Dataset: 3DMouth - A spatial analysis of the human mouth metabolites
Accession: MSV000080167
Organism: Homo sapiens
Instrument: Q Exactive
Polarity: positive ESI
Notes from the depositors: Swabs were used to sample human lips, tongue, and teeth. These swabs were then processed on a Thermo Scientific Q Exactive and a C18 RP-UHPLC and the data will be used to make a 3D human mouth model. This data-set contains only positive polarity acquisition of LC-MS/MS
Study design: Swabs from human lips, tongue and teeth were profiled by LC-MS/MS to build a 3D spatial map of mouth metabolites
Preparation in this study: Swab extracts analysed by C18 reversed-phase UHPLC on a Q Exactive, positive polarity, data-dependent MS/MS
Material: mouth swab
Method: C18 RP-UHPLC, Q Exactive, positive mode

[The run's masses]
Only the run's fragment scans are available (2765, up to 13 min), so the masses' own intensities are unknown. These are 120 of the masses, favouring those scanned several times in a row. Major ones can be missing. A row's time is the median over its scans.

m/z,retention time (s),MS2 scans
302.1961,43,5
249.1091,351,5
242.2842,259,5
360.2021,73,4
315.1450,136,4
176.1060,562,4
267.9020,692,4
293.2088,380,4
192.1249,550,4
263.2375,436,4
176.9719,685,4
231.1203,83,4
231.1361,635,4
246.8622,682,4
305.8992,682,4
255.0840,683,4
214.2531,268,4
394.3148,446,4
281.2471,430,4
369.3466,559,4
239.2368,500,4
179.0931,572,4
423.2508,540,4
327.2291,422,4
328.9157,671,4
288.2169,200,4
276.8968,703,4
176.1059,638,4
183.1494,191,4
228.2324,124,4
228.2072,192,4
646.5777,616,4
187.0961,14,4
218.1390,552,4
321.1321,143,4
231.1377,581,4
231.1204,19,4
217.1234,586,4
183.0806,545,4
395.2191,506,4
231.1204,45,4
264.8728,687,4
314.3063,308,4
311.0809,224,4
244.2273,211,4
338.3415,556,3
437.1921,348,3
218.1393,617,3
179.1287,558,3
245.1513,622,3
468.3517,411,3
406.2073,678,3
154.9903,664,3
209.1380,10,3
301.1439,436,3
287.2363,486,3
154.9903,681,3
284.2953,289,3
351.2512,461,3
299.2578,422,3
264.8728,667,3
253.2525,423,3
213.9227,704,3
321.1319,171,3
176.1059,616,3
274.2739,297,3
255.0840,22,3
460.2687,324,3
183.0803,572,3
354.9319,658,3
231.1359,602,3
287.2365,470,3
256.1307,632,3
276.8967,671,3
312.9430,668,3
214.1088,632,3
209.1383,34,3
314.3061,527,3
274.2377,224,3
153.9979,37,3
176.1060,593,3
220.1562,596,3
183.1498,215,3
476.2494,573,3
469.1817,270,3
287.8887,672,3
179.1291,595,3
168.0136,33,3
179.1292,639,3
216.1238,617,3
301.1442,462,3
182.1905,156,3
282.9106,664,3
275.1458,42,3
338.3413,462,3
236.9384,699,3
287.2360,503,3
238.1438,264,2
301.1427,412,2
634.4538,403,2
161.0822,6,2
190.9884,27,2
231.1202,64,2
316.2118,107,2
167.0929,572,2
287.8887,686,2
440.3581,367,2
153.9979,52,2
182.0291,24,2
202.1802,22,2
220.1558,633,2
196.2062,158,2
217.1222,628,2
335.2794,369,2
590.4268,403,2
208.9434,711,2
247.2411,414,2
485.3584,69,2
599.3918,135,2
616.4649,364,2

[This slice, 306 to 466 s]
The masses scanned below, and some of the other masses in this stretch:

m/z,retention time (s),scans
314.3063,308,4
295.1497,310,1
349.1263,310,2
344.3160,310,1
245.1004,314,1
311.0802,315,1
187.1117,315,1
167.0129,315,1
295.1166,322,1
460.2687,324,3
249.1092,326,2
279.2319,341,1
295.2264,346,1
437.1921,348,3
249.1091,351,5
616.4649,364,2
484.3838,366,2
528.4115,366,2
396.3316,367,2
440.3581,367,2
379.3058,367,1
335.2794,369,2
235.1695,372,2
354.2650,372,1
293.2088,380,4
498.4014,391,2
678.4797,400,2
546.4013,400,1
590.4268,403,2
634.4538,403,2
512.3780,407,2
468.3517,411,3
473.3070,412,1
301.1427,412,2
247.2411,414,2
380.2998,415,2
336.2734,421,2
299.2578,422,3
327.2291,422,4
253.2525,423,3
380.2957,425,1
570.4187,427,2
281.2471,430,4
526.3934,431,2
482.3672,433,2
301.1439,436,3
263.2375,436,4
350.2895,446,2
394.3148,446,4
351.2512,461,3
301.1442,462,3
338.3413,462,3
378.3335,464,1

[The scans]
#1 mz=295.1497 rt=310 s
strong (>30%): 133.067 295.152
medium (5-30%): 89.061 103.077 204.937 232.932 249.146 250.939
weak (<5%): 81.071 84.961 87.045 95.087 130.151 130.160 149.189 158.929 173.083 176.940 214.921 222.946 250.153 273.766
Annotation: Tentative composition C14H24NaO5+. This ion alone may not settle the call. Confidence 0.61.
Peak formulas, by exact mass: m/z 295.152 C14H24NaO5+ (precursor); m/z 249.146 C13H22NaO3+ (CH2O2 lost); m/z 173.083 C8H13O4+; m/z 133.067 C9H9O+; m/z 103.077 C5H11O2+; m/z 95.087 C7H11+; m/z 89.061 C4H9O2+; m/z 87.045 C4H7O2+; m/z 81.071 C6H9+

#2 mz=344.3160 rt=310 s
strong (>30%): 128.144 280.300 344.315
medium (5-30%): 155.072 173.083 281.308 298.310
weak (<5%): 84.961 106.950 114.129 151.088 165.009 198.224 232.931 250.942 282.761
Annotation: Tentatively CCCCCCCCCCCCCCCCNC(C(=O)O)C(C)O or a related isomer (C20H41NO3, [M+H]+). Confidence 0.60. Class: Carboxylic acids and derivatives.
Peak formulas, by exact mass: m/z 344.315 C20H42NO3+ (precursor); m/z 298.310 C19H40NO+ (CH2O2 lost); m/z 280.300 C19H38N+ (CH2O2 + H2O lost); m/z 198.224 C13H28N+; m/z 128.144 C8H18N+; m/z 114.129 C7H16N+

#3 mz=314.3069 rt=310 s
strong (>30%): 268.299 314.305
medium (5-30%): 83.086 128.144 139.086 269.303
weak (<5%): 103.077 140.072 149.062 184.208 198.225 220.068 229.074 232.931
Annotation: Likely formula C19H39NO2 ([M+H]+, ion C19H40NO2+). This scan alone may not settle the call. Confidence 0.78.
Peak formulas, by exact mass: m/z 314.305 C19H40NO2+ (precursor); m/z 268.299 C18H38N+ (CH2O2 lost); m/z 184.208 C12H26N+; m/z 128.144 C8H18N+; m/z 103.077 C5H11O2+; m/z 83.086 C6H11+
Chance of each structure for C19H39NO2 [M+H]+: CCCCCCCCCCCC(NCCCCCC)C(=O)O (in silico) 0.11; none of these 0.89

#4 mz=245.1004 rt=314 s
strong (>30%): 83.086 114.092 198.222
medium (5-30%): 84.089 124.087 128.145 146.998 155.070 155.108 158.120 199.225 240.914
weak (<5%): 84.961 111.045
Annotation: Low-mass fragments fit 83.086 C6H11+. No confident formula. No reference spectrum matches.

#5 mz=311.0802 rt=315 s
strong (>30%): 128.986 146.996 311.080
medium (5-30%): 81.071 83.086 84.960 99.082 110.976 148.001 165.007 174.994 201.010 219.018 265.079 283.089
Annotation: Low-mass fragments fit 83.086 C6H11+, 81.071 C6H9+. Candidate ion formulas, none certain: C12H15N4O4S+ 0.13; C11H21O6P2+ 0.13. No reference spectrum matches.

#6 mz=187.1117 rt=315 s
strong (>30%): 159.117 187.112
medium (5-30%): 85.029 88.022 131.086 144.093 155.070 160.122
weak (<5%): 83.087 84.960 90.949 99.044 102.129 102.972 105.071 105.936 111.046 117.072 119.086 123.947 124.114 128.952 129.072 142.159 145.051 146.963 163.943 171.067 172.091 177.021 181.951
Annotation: Tentative composition C13H15O+. This scan alone may not settle the call. Confidence 0.75.
Peak formulas, by exact mass: m/z 187.112 C13H15O+ (precursor); m/z 159.117 C12H15+ (CO lost); m/z 131.086 C10H11+ (C3H4O lost); m/z 129.072 C10H9+ (C3H6O lost); m/z 119.086 C9H11+ (C4H4O lost); m/z 117.072 C9H9+ (C4H6O lost); m/z 105.071 C8H9+ (C5H6O lost); m/z 83.087 C6H11+

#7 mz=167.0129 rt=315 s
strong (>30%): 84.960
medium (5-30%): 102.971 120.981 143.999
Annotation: Reads as inorganic or metal-containing ion. Confidence 0.80.

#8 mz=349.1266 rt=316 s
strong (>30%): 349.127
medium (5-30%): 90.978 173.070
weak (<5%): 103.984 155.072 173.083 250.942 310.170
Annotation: Tentative composition C16H22NaO7+. This ion alone may not settle the call. Confidence 0.88.
Peak formulas, by exact mass: m/z 349.127 C16H22NaO7+ (precursor); m/z 173.083 C8H13O4+; m/z 155.072 C8H11O3+; m/z 90.978 C3NaO2+

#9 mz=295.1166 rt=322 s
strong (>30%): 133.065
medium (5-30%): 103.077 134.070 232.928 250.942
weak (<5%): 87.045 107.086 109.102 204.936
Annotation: Losses from the precursor: C6H10O5 to 133.065. Low-mass fragments fit 103.077 C5H11O2+. No confident formula. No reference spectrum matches. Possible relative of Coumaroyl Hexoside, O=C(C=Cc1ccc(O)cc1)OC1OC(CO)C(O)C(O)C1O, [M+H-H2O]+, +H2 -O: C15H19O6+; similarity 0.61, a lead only.

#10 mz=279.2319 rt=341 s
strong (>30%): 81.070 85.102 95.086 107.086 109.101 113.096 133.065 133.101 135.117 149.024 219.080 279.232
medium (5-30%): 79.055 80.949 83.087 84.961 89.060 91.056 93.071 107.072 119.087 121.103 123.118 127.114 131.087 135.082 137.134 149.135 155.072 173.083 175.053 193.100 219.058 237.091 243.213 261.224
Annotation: Ion formula C18H31O2+; adduct and structure open. Confidence 1.00.
Peak formulas, by exact mass: m/z 279.232 C18H31O2+ (precursor); m/z 261.224 C18H29O+ (H2O lost); m/z 243.213 C18H27+ (2 H2O lost); m/z 137.134 C10H17+; m/z 135.117 C10H15+; m/z 135.082 C9H11O+; m/z 133.101 C10H13+; m/z 133.065 C9H9O+; m/z 131.087 C10H11+; m/z 127.114 C8H15O+; m/z 123.118 C9H15+; m/z 121.103 C9H13+; m/z 119.087 C9H11+; m/z 113.096 C7H13O+; m/z 109.101 C8H13+; m/z 107.086 C8H11+; m/z 95.086 C7H11+; m/z 93.071 C7H9+; m/z 91.056 C7H7+; m/z 85.102 C6H13+; m/z 83.087 C6H11+; m/z 81.070 C6H9+; m/z 79.055 C6H7+

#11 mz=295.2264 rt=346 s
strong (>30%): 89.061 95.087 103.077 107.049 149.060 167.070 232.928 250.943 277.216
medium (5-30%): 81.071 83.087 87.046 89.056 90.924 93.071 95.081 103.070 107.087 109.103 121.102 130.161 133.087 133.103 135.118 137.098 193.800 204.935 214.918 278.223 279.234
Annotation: Ion formula C18H31O3+; adduct and structure open. Confidence 1.00.
Peak formulas, by exact mass: m/z 277.216 C18H29O2+ (H2O lost); m/z 167.070 C9H11O3+; m/z 149.060 C9H9O2+; m/z 137.098 C9H13O+; m/z 135.118 C10H15+; m/z 133.103 C10H13+; m/z 121.102 C9H13+; m/z 109.103 C8H13+; m/z 107.087 C8H11+; m/z 107.049 C7H7O+; m/z 103.077 C5H11O2+; m/z 95.087 C7H11+; m/z 93.071 C7H9+; m/z 87.046 C4H7O2+; m/z 83.087 C6H11+; m/z 81.071 C6H9+

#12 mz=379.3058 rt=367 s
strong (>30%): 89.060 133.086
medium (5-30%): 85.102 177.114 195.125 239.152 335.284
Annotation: Likely formula C20H42O6 ([M+H]+, ion C20H43O6+). Confidence 0.97. Class: Organooxygen compounds.
Peak formulas, by exact mass: m/z 195.125 C8H19O5+; m/z 177.114 C8H17O4+; m/z 133.086 C6H13O3+; m/z 89.060 C4H9O2+; m/z 85.102 C6H13+
Chance of each structure for C20H42O6 [M+H]+: 2-[2-[2-[2-(2-decoxyethoxy)ethoxy]ethoxy]ethoxy]ethanol, CCCCCCCCCCOCCOCCOCCOCCOCCO 0.43; CCCCCCCCC(C)OCCOCCOCCOCCOCCO 0.17; CCCCCCC(C)CCOCCOCCOCCOCCOCCO 0.04; none of these 0.36

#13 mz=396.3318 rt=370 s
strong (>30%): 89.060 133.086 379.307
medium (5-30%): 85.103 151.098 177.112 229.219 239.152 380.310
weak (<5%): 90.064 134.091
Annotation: Elutes with scan 12, and together they fit one molecule, C20H42O6, as [M+H]+ there and [M+NH4]+ here. Tentatively 2-[2-[2-[2-(2-decoxyethoxy)ethoxy]ethoxy]ethoxy]ethanol, CCCCCCCCCCOCCOCCOCCOCCOCCO or a related isomer (C20H42O6, [M+NH4]+). Confidence 0.55.
Peak formulas, by exact mass: m/z 379.307 C20H43O6+ (NH3 lost); m/z 177.112 C8H17O4+; m/z 151.098 C6H15O4+; m/z 133.086 C6H13O3+; m/z 89.060 C4H9O2+; m/z 85.103 C6H13+

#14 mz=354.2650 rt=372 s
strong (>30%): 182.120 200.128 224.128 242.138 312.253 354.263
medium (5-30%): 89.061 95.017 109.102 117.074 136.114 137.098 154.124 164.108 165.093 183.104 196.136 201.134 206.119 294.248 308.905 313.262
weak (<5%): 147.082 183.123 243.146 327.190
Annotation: Ion formula C20H36NO4+; adduct and structure open. Confidence 1.00.
Peak formulas, by exact mass: m/z 354.263 C20H36NO4+ (precursor); m/z 312.253 C18H34NO3+ (C2H2O lost); m/z 242.138 C12H20NO4+; m/z 224.128 C12H18NO3+; m/z 200.128 C10H18NO3+; m/z 196.136 C11H18NO2+; m/z 183.104 C10H15O3+; m/z 165.093 C10H13O2+; m/z 164.108 C10H14NO+; m/z 154.124 C9H16NO+; m/z 147.082 C10H11O+; m/z 137.098 C9H13O+; m/z 136.114 C9H14N+; m/z 109.102 C8H13+

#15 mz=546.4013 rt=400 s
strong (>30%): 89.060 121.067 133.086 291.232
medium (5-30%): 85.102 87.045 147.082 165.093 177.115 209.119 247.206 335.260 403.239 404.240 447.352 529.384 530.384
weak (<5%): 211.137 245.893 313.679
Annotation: Ion formula C29H56NO8+; adduct and structure open. Confidence 1.00.
Peak formulas, by exact mass: m/z 447.352 C28H47O4+; m/z 291.232 C19H31O2+; m/z 247.206 C17H27O+; m/z 209.119 C12H17O3+; m/z 147.082 C10H11O+; m/z 121.067 C8H9O+; m/z 87.045 C4H7O2+; m/z 85.102 C6H13+

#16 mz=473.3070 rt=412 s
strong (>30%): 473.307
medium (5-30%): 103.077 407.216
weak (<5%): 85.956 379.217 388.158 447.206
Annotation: Tentative composition C23H46NaO8+. This ion alone may not settle the call.

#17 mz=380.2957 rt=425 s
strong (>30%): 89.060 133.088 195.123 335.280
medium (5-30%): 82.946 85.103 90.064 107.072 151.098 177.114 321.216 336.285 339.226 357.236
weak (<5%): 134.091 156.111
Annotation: Low-mass fragments fit 89.060 C4H9O2+, 85.103 C6H13+. No confident formula. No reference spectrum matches.

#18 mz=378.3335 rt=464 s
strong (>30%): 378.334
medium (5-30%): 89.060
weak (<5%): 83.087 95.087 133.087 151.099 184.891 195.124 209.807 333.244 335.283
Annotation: Ion formula C22H45NNaO2+; adduct and structure open. This ion alone may not settle the call. Confidence 0.92.
Peak formulas, by exact mass: m/z 378.334 C22H45NNaO2+ (precursor); m/z 95.087 C7H11+; m/z 83.087 C6H11+

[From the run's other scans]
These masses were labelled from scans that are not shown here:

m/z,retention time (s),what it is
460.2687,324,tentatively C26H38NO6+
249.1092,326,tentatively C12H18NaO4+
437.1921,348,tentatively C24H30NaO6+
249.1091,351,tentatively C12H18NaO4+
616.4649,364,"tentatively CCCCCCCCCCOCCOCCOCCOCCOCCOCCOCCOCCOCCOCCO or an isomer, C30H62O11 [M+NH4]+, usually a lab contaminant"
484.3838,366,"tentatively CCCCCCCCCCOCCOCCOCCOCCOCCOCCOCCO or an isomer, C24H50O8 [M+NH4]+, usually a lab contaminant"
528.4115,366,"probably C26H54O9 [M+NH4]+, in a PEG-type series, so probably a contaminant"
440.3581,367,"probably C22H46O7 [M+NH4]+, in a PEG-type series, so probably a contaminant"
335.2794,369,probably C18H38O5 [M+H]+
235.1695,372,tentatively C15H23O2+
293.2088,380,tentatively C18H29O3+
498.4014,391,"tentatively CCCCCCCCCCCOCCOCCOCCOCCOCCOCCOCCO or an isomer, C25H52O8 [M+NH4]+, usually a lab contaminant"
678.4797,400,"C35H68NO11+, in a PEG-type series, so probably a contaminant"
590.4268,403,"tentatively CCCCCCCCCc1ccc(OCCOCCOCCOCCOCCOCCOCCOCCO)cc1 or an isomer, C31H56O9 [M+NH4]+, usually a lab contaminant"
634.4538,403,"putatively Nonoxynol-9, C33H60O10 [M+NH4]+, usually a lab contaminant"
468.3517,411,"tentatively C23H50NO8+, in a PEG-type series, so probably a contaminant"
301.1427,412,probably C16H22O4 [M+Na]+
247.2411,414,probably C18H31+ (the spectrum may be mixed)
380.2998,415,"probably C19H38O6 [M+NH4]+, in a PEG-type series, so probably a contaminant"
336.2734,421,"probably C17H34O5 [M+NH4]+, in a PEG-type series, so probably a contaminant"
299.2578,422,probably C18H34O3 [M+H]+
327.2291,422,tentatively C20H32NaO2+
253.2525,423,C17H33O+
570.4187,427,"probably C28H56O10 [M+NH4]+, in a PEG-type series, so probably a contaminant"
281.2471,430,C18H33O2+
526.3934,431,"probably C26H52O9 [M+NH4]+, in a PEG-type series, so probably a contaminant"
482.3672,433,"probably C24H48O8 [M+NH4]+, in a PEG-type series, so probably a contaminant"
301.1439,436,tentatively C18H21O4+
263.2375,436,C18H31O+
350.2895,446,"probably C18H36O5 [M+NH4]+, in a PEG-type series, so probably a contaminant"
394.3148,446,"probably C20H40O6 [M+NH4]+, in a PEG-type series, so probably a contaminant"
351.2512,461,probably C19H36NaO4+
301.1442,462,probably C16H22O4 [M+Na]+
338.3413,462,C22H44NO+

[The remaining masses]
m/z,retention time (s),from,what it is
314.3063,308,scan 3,probably C19H39NO2 [M+H]+
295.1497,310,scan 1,tentatively C14H24NaO5+
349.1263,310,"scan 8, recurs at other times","tentatively C16H22NaO7+ (perhaps background, or a peak's tail)"
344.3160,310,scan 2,"tentatively CCCCCCCCCCCCCCCCNC(C(=O)O)C(C)O or an isomer, C20H41NO3 [M+H]+"
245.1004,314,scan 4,unknown
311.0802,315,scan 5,unknown
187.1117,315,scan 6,tentatively C13H15O+
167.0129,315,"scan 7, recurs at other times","probably an inorganic or metal-containing ion (perhaps background, or a peak's tail)"
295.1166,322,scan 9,unknown
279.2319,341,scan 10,C18H31O2+
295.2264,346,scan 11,C18H31O3+
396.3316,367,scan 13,"tentatively 2-[2-[2-[2-(2-decoxyethoxy)ethoxy]ethoxy]ethoxy]ethanol or an isomer, C20H42O6 [M+NH4]+, usually a lab contaminant"
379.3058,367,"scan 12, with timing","probably [M+H]+ of the molecule that gives 396.3316 (C20H42O6), usually a lab contaminant"
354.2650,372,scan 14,C20H36NO4+
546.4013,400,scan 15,"C29H56NO8+, in a PEG-type series, so probably a contaminant"
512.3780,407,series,"likely a PEG-type polymer or detergent, in a series with steps of C2H4O"
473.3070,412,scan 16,tentatively C23H46NaO8+
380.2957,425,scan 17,unknown
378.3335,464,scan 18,probably C22H45NNaO2+

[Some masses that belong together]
- At 367 s, 2 masses probably come from one molecule, tentatively 2-[2-[2-[2-(2-decoxyethoxy)ethoxy]ethoxy]ethoxy]ethanol or an isomer (C20H42O6), usually a lab contaminant: 396.3316 [M+NH4]+ and 379.3058 [M+H]+.